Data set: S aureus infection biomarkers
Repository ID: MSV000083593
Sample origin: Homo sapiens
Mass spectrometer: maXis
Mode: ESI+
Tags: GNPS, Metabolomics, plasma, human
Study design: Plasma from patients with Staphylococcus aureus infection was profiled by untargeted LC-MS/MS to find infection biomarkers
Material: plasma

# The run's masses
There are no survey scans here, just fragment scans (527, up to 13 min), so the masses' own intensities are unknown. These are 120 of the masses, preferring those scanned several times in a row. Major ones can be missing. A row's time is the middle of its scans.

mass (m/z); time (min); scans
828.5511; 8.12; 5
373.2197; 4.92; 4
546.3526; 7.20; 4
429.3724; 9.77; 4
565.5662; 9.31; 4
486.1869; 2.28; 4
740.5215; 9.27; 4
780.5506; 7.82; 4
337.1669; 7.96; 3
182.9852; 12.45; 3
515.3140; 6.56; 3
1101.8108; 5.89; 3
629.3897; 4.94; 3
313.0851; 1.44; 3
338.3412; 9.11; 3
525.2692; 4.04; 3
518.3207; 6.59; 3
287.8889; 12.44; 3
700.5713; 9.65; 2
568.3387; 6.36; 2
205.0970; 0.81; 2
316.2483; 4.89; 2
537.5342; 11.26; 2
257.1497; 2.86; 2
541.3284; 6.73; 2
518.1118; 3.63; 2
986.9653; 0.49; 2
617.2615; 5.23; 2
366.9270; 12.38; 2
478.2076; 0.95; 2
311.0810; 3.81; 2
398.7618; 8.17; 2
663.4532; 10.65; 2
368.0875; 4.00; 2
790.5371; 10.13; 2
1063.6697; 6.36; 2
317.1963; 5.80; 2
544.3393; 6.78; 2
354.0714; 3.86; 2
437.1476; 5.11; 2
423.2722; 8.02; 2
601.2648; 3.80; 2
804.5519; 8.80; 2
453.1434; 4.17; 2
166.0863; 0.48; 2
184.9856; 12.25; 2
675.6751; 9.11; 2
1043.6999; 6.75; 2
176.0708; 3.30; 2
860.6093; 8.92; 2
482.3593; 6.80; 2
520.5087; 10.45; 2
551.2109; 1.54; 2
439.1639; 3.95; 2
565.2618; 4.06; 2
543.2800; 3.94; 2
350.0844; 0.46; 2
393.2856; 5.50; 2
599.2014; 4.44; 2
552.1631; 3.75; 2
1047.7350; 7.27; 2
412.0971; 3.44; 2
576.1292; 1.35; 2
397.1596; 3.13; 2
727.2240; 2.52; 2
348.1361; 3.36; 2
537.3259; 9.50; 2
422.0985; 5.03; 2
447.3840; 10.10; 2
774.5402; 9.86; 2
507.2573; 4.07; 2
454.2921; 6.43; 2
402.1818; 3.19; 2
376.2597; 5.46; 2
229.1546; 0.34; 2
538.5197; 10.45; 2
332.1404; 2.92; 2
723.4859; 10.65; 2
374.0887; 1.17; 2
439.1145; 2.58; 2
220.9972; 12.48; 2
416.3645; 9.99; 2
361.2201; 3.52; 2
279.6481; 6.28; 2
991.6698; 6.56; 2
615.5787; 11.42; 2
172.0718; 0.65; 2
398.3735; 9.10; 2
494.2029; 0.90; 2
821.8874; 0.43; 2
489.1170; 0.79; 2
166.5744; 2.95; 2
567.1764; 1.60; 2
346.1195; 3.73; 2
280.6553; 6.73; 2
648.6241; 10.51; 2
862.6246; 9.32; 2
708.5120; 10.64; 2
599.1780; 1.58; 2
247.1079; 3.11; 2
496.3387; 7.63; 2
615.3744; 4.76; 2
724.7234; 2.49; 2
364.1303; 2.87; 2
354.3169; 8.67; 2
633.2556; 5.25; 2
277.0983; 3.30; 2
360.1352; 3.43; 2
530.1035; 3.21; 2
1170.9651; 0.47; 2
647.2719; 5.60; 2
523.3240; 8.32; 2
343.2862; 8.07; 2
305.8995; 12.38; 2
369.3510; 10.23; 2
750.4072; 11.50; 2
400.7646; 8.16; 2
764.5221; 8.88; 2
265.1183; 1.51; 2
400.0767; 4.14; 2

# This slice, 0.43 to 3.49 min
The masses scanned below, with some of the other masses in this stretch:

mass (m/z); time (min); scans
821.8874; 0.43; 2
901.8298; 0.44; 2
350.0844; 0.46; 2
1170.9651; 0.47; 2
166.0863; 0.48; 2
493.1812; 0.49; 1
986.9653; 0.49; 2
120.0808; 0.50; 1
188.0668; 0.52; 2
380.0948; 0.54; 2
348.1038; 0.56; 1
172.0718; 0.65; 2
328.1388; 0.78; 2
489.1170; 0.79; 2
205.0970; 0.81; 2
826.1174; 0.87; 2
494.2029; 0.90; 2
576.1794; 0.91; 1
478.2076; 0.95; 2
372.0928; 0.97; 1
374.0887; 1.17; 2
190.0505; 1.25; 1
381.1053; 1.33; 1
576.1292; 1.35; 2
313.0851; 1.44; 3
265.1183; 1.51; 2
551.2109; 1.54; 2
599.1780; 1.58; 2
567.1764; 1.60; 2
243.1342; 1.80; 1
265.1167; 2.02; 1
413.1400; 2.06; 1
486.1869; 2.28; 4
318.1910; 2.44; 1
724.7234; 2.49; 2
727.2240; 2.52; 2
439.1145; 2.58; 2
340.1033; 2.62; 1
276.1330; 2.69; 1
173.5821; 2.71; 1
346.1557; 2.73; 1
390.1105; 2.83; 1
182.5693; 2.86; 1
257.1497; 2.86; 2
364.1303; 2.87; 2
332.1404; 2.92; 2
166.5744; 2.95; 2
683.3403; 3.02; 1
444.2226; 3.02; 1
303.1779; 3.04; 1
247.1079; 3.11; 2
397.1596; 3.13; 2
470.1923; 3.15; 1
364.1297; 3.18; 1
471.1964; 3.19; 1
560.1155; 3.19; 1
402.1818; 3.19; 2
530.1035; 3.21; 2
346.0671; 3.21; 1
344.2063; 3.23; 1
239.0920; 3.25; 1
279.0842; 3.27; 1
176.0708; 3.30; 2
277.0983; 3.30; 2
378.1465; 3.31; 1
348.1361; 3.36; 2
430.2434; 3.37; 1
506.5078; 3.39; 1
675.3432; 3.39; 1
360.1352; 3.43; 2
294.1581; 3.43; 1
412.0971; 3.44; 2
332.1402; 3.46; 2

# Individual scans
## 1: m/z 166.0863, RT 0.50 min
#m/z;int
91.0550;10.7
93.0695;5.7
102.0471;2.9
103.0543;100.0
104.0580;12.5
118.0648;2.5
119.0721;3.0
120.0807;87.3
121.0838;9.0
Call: The ion is C9H12NO2+. Confidence 1.00.

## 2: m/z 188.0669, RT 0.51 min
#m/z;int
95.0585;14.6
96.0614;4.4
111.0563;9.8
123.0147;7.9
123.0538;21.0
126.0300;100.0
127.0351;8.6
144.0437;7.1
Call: Likely Hydroxymetronidazole, O=[N+]([O-])c1cnc(CO)n1CCO (C6H9N3O4, [M+H]+). Confidence 0.76. Likely class: Azoles. This scan alone may not settle the call.
Candidates for C6H9N3O4 [M+H]+, with the chance of each: Hydroxymetronidazole, O=[N+]([O-])c1cnc(CO)n1CCO (0.76); something else (0.24)

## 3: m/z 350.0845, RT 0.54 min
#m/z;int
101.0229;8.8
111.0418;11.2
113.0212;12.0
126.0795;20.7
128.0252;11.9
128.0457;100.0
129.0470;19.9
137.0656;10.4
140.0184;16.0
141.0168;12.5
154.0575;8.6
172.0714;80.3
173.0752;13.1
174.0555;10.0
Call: Tentative composition C14H17NNaO8+. This scan alone may not settle the call.

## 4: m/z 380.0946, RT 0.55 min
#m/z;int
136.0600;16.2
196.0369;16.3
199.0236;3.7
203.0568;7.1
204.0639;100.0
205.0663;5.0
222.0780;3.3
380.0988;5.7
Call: Losses from the precursor: C6H8O6 to 204.0639. Tentative composition C15H19NNaO9+. Confidence 0.66.

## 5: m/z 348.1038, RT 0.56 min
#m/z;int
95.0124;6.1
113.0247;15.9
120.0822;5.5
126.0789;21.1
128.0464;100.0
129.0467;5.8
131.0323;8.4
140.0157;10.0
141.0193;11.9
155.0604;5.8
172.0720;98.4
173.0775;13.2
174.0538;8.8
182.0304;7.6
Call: Losses from the precursor: C6H8O6 to 172.0720. [M+H]+ of C12H17N3O9; probably Cc1ncc([N+](=O)[O-])n1CCOC1OC(C(=O)O)C(O)C(O)C1O or a near isomer. Confidence 0.75. Likely class: Organooxygen compounds.

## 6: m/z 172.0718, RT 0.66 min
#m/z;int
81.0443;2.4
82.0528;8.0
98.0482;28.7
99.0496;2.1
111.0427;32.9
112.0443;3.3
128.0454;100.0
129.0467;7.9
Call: Best structure, with high confidence: Metronidazole, Cc1ncc([N+](=O)[O-])n1CCO (C6H9N3O3, [M+H]+). Confidence 0.93. Likely class: Azoles.
Candidates for C6H9N3O3 [M+H]+, with the chance of each: Metronidazole, Cc1ncc([N+](=O)[O-])n1CCO (0.93); something else (0.07)

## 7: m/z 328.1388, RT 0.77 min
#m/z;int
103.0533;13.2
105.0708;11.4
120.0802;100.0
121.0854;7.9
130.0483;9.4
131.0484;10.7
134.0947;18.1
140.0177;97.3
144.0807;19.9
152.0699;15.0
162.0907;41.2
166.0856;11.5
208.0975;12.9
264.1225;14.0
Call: Losses from the precursor: CH2O2 + H2O to 264.1225, C6H10O5 to 166.0856. Tentative composition C15H22NO7+. Confidence 0.70.
Candidates for C15H21NO7 [M+H]+, with the chance of each: O=CC(NC(Cc1ccccc1)C(=O)O)C(O)C(O)C(O)CO (0.17); O=C(O)C(Cc1ccccc1)NC1OC(CO)C(O)C(O)C1O (in silico) (0.04); something else (0.79)

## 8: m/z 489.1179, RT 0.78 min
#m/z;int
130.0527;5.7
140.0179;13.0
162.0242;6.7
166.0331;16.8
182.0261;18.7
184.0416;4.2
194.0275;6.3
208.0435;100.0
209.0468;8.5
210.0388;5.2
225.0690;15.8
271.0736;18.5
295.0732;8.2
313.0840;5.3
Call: C19H25N2O11S+; most likely C19H24N2O11S as [M+H]+. No structure assigned. Confidence 0.96. Likely class: Carboxylic acids and derivatives.
Candidates for C19H24N2O11S [M+H]+, with the chance of each: CC(=O)Nc1ccc(O)c(SCC(NC(C)=O)C(=O)OC2OC(C(=O)O)C(O)C(O)C2O)c1 (in silico) (0.14); CC(=O)Nc1ccc(OC2OC(C(=O)O)C(O)C(O)C2O)c(SCC(NC(C)=O)C(=O)O)c1 (in silico) (0.09); something else (0.77)

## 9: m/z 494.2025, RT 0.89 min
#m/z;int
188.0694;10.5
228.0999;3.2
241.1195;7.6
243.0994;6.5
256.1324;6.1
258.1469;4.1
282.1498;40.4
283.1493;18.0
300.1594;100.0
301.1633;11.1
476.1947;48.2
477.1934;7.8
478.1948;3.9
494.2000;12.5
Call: C24H32NO10+; most likely C24H31NO10 as [M+H]+. No structure assigned. Confidence 0.92.

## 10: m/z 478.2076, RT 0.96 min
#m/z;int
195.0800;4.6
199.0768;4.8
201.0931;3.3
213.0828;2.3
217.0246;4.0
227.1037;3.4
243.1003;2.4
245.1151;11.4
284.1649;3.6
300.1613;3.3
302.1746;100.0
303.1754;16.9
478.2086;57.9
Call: Losses from the precursor: C6H8O6 to 302.1746. [M+H]+ of C24H31NO9; a weak lead is COc1ccc2c3c1OC1C(OC4OC(C(=O)O)C(O)C(O)C4O)CCC4C(C2)N(C)CCC341 or something close to it. Confidence 0.67.

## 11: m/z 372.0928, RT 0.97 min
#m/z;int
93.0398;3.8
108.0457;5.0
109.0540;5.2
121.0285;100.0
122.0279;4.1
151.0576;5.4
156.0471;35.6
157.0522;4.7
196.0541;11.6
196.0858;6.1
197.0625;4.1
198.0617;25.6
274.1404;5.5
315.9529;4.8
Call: C15H18NO10+; most likely C15H17NO10 as [M+H]+. No structure assigned. This scan alone may not settle the call. Confidence 0.92.
Candidates for C15H17NO10 [M+H]+, with the chance of each: O=C(O)CNC(=O)c1ccccc1OC1OC(C(=O)O)C(O)C(O)C1O (0.17); O=C(O)CNC(=O)c1ccc(OC2OC(C(=O)O)C(O)C(O)C2O)cc1 (in silico) (0.12); salicyluric beta-glucuronide, O=C(CNC(=O)c1ccccc1O)OC1OC(C(=O)O)C(O)C(O)C1O (0.10); O=C(O)CNC(=O)c1cccc(OC2OC(C(=O)O)C(O)C(O)C2O)c1 (0.03); something else (0.58)

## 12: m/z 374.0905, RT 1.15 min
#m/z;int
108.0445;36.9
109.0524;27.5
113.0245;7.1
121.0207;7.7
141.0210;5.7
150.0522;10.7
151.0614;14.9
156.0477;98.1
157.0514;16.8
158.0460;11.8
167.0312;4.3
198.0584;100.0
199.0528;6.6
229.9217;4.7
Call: C15H20NO8S+; most likely C15H19NO8S as [M+H]+. No structure assigned. Confidence 0.97. Likely class: Organooxygen compounds.
Candidates for C15H19NO8S [M+H]+, with the chance of each: CSc1cc(NC(C)=O)ccc1OC1OC(C(=O)O)C(O)C(O)C1O (0.45); CSc1cc(OC2OC(C(=O)O)C(O)C(O)C2O)ccc1NC(C)=O (in silico) (0.03); something else (0.52)

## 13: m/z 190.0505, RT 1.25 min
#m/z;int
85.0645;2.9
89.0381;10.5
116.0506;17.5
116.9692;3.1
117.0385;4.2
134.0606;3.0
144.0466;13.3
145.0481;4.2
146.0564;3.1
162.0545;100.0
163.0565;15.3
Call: Level 2: Kynurenic acid | C10H7NO3 | [M+H]+ | O=C(O)c1cc(=O)c2ccccc2[nH]1 The spectrum does not separate it from 1-oxo-1,2-dihydroisoquinoline-3-carboxylic acid (O=C(O)c1cc2ccccc2c(=O)[nH]1).

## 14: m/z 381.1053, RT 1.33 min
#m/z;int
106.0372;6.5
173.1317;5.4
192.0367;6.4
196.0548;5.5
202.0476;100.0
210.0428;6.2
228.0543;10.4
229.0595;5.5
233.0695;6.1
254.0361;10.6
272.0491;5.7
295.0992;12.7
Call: The ion is C18H18N2NaO6+. This scan alone may not settle the call. Confidence 0.93.

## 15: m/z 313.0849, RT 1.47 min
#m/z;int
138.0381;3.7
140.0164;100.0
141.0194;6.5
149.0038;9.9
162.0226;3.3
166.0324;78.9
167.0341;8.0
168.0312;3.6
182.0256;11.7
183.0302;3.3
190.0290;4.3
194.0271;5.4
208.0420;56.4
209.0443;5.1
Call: Likely Acetaminophen mercapturate, CC(=O)Nc1ccc(O)c(SCC(NC(C)=O)C(=O)O)c1 (C13H16N2O5S, [M+H]+). Confidence 0.79.
Candidates for C13H16N2O5S [M+H]+, with the chance of each: Acetaminophen mercapturate, CC(=O)Nc1ccc(O)c(SCC(NC(C)=O)C(=O)O)c1 (0.79); something else (0.21)

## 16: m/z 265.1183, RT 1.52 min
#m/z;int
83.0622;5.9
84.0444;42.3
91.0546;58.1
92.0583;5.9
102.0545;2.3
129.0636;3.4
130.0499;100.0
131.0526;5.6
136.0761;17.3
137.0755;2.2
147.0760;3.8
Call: Level 2: Phenylacetylglutamine | C13H16N2O4 | [M+H]+ | NC(=O)CCC(NC(=O)Cc1ccccc1)C(=O)O

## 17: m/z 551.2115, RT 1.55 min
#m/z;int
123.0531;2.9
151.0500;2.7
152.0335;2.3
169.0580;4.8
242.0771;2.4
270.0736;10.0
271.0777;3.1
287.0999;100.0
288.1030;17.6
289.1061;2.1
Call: Comes out with scan 16, and the two masses fit one molecule, C13H16N2O4, as [M+H]+ there and [2M+Na]+ here. That would make the ion C26H32N4NaO8+.

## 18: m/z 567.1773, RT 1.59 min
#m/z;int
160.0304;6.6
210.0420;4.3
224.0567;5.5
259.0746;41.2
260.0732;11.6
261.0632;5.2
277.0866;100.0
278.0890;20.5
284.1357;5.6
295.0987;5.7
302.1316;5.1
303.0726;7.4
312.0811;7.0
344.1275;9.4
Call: Ranked ion formulas (unconfirmed): C18H36N2O16P+, score 0.14. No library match.

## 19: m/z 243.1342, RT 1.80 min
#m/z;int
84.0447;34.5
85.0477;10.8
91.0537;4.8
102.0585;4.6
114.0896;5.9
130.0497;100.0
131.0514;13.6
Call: C11H19N2O4+; most likely C11H18N2O4 as [M+H]+. No structure assigned. Confidence 0.96. Likely class: Carboxylic acids and derivatives.
Candidates for C11H18N2O4 [M+H]+, with the chance of each: 5-amino-2-(hex-2-enoylamino)-5-oxopentanoic acid, CCCC=CC(=O)NC(CCC(N)=O)C(=O)O (in silico) (0.19); something else (0.81)

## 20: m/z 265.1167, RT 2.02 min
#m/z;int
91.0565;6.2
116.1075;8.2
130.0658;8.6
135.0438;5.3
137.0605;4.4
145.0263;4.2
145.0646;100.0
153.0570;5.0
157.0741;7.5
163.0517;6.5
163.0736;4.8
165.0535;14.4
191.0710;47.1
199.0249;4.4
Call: C13H17N2O4+; most likely C13H16N2O4 as [M+H]+. No structure assigned. Confidence 0.71.

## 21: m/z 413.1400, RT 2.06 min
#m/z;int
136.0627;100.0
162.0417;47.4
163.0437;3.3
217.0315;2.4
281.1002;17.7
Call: Putatively N6-Threonylcarbamoyladenosine (C15H20N6O8, [M+H]+): CC(O)C(NC(=O)Nc1ncnc2c1ncn2C1OC(CO)C(O)C1O)C(=O)O

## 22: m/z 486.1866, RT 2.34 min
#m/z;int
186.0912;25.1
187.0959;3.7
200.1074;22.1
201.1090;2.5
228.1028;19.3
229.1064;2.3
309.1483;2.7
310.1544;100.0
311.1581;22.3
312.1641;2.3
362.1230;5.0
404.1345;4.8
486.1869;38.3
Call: Losses from the precursor: C6H8O6 to 310.1544. [M+H]+ of C24H27N3O8; a weak lead is Cc1nccn1CC1CCc2c(c3cccc(OC4OC(C(=O)O)C(O)C(O)C4O)c3n2C)C1=O or something close to it. Confidence 0.61. Likely class: Indoles and derivatives.

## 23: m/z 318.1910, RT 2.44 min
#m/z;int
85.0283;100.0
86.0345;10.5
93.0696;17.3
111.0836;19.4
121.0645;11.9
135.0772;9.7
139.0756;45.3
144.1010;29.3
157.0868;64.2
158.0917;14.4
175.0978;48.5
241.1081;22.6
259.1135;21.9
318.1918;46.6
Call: Lipid: CAR 8:1;O2 (C15H27NO6, [M+H]+).

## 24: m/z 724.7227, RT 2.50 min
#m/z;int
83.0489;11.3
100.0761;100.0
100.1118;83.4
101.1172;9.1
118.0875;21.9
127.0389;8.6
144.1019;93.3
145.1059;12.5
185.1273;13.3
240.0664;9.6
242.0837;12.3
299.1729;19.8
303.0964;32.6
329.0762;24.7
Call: By mass alone: 100.1118 C6H14N+, 100.0761 C5H10NO+. No formula scored well. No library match.

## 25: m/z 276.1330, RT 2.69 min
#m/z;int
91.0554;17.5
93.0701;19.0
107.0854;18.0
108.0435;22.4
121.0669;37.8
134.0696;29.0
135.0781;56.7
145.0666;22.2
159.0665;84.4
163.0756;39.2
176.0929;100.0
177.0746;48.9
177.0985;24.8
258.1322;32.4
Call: By mass alone: 107.0854 C8H11+, 93.0701 C7H9+. No formula scored well. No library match.

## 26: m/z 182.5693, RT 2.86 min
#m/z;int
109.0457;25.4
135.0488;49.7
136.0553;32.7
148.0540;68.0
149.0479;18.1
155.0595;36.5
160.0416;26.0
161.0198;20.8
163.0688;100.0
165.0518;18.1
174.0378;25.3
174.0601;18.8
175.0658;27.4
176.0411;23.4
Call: No formula scored well. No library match.

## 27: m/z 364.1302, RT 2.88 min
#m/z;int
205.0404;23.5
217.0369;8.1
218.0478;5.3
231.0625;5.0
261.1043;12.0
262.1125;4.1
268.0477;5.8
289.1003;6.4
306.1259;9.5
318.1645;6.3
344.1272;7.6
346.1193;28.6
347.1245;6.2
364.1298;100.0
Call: C17H19FN3O5+; most likely C17H18FN3O5 as [M+H]+. No structure assigned. Confidence 0.92. Likely class: Quinolines and derivatives.

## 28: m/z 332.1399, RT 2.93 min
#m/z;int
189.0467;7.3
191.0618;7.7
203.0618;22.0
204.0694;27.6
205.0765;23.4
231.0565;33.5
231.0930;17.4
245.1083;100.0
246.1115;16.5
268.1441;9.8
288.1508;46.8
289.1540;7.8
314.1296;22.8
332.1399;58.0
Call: C17H19FN3O3+; most likely C17H18FN3O3 as [M+H]+. No structure assigned. Confidence 1.00. Likely class: Quinolines and derivatives.

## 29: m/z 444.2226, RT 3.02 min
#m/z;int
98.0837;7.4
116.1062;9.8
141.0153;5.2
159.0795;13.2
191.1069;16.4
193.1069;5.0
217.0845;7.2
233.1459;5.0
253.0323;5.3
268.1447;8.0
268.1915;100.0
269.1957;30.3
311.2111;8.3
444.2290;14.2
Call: C21H34NO9+; most likely C21H33NO9 as [M+H]+. No structure assigned. Confidence 0.95.
Candidates for C21H33NO9 [M+H]+, with the chance of each: COCCc1ccc(OCC(CNC(C)C)OC2OC(C(=O)O)C(O)C(O)C2O)cc1 (in silico) (0.22); something else (0.78)

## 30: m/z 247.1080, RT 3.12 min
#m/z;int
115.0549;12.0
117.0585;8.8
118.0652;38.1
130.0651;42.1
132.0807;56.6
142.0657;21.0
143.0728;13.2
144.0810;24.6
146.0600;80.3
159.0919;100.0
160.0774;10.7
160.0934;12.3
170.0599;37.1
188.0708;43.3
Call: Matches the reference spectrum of N-Acetyltryptophan. Formula C13H14N2O3, ion [M+H]+, structure C(=O)(O)C(Cc1c[nH]c2ccccc12)N=C(C)O.

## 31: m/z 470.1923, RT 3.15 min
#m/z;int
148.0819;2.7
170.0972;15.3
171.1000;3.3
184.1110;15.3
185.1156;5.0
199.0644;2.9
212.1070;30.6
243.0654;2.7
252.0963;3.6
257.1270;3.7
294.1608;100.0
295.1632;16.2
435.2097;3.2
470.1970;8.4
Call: Losses from the precursor: C6H8O6 to 294.1608. By mass alone: 170.0972 C12H12N+. No formula scored well. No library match.

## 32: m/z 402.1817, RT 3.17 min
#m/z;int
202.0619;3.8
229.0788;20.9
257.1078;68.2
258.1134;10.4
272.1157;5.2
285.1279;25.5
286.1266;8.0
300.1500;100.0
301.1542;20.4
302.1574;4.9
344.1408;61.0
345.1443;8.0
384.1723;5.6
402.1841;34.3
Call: C21H25FN3O4+; most likely C21H24FN3O4 as [M+H]+. No structure assigned. Confidence 0.87. Likely class: Quinolines and derivatives.
Candidates for C21H24FN3O4 [M+H]+, with the chance of each: CC(=O)CCN1CCN(c2cc3c(cc2F)c(=O)c(C(=O)O)cn3C2CC2)CC1 (0.46); something else (0.54)

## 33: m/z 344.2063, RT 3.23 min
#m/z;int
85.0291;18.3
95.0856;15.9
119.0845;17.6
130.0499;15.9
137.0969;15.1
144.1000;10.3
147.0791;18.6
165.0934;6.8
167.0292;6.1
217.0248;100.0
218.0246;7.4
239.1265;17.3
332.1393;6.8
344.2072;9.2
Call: The ion is C17H30NO6+. This scan alone may not settle the call.

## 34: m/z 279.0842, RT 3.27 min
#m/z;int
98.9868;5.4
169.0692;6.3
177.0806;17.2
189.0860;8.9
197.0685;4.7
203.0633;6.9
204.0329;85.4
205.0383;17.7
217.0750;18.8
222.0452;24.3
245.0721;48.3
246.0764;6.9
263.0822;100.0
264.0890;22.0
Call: Tentative composition C13H12N4NaO2+. Another ion of the same compound would help confirm this. Some main peaks are unassigned, so the spectrum may be mixed.

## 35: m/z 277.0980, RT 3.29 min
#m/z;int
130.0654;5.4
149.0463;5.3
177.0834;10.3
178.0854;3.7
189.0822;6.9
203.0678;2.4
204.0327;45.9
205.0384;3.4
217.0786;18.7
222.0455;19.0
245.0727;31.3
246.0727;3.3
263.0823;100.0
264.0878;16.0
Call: C14H14FN2O3+; most likely C14H13FN2O3 as [M+H]+. No structure assigned. Confidence 0.94. Likely class: Quinolines and derivatives.
Candidates for C14H13FN2O3 [M+H]+, with the chance of each: COC(=O)c1cn(C2CC2)c2cc(N)c(F)cc2c1=O (0.32); something else (0.68)

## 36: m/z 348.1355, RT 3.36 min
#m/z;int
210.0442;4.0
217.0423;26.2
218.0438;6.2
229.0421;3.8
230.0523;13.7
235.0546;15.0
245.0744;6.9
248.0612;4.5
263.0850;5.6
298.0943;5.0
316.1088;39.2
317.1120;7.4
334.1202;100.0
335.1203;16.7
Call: Losses from the precursor: CH4O to 316.1088. Ranked ion formulas (unconfirmed): C18H23NO4P+, score 0.69. Top candidate: [M+H]+ of C18H22NO4P. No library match.

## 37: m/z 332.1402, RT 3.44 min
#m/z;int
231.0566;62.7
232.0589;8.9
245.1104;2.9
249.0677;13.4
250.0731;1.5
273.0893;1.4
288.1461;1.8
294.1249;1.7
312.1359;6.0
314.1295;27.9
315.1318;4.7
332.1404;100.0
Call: The ion is C17H19FN3O3+. Confidence 1.00. Likely class: Quinolines and derivatives.

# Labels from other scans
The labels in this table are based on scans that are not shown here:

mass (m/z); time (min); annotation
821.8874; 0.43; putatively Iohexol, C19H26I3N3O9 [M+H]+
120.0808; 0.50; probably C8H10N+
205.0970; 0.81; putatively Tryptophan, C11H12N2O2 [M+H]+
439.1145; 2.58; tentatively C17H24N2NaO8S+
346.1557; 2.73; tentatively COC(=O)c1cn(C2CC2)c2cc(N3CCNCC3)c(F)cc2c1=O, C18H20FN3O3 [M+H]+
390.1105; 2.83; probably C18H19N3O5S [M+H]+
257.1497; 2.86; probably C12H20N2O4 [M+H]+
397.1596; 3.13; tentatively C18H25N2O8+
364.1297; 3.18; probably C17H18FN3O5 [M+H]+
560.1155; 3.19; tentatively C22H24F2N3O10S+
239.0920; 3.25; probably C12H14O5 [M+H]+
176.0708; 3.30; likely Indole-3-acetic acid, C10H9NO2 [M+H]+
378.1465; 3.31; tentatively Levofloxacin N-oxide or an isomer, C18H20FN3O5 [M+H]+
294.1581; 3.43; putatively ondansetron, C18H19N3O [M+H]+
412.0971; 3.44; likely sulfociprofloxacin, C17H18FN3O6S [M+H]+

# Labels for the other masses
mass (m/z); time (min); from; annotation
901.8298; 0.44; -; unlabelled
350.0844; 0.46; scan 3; tentatively C14H17NNaO8+
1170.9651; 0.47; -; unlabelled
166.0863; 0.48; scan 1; C9H12NO2+
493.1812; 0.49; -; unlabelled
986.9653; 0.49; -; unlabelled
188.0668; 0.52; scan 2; likely Hydroxymetronidazole, C6H9N3O4 [M+H]+
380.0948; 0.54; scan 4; tentatively C15H19NNaO9+
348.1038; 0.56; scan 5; likely Cc1ncc([N+](=O)[O-])n1CCOC1OC(C(=O)O)C(O)C(O)C1O or an isomer, C12H17N3O9 [M+H]+
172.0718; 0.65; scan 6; Metronidazole, C6H9N3O3 [M+H]+
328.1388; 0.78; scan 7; tentatively C15H22NO7+
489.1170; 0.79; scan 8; probably C19H24N2O11S [M+H]+
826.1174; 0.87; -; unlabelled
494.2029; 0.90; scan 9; probably C24H31NO10 [M+H]+
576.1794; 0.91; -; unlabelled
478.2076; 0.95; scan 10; tentatively COc1ccc2c3c1OC1C(OC4OC(C(=O)O)C(O)C(O)C4O)CCC4C(C2)N(C)CCC341 or an isomer, C24H31NO9 [M+H]+
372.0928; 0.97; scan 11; probably C15H17NO10 [M+H]+
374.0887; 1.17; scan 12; probably C15H19NO8S [M+H]+
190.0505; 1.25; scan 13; putatively Kynurenic acid or an isomer, C10H7NO3 [M+H]+
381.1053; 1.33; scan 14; probably C18H18N2NaO6+
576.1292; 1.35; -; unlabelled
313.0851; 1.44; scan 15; likely Acetaminophen mercapturate, C13H16N2O5S [M+H]+
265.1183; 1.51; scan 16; putatively Phenylacetylglutamine, C13H16N2O4 [M+H]+
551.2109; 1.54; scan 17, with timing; probably [2M+Na]+ of the molecule that gives 265.1183 (putatively Phenylacetylglutamine)
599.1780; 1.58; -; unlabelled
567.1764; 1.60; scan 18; unlabelled
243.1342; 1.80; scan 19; probably C11H18N2O4 [M+H]+
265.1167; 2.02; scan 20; probably C13H16N2O4 [M+H]+
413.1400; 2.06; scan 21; putatively N6-Threonylcarbamoyladenosine, C15H20N6O8 [M+H]+
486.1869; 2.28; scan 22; tentatively Cc1nccn1CC1CCc2c(c3cccc(OC4OC(C(=O)O)C(O)C(O)C4O)c3n2C)C1=O or an isomer, C24H27N3O8 [M+H]+
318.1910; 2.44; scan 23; CAR 8:1;O2, C15H27NO6 [M+H]+
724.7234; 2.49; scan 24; unlabelled
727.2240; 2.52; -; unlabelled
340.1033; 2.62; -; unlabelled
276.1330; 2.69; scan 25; unlabelled
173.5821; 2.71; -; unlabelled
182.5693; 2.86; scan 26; unlabelled
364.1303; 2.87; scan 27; probably C17H18FN3O5 [M+H]+
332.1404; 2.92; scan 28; probably C17H18FN3O3 [M+H]+
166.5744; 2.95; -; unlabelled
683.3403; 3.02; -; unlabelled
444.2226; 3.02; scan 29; probably C21H33NO9 [M+H]+
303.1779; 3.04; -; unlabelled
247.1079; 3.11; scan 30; putatively N-Acetyltryptophan, C13H14N2O3 [M+H]+
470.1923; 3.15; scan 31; unlabelled
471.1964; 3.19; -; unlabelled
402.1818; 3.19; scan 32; probably C21H24FN3O4 [M+H]+
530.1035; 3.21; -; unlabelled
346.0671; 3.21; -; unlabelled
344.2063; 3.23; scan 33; probably C17H30NO6+
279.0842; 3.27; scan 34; tentatively C13H12N4NaO2+ (the spectrum may be mixed)
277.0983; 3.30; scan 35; probably C14H13FN2O3 [M+H]+
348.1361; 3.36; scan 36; unlabelled
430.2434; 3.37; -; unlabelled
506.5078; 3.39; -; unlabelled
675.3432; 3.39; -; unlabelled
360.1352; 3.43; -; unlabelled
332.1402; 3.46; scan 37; C17H19FN3O3+

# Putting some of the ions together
- At 1.51 min, 2 masses probably come from one molecule, putatively Phenylacetylglutamine (C13H16N2O4): 265.1183 [M+H]+ and 551.2109 [2M+Na]+.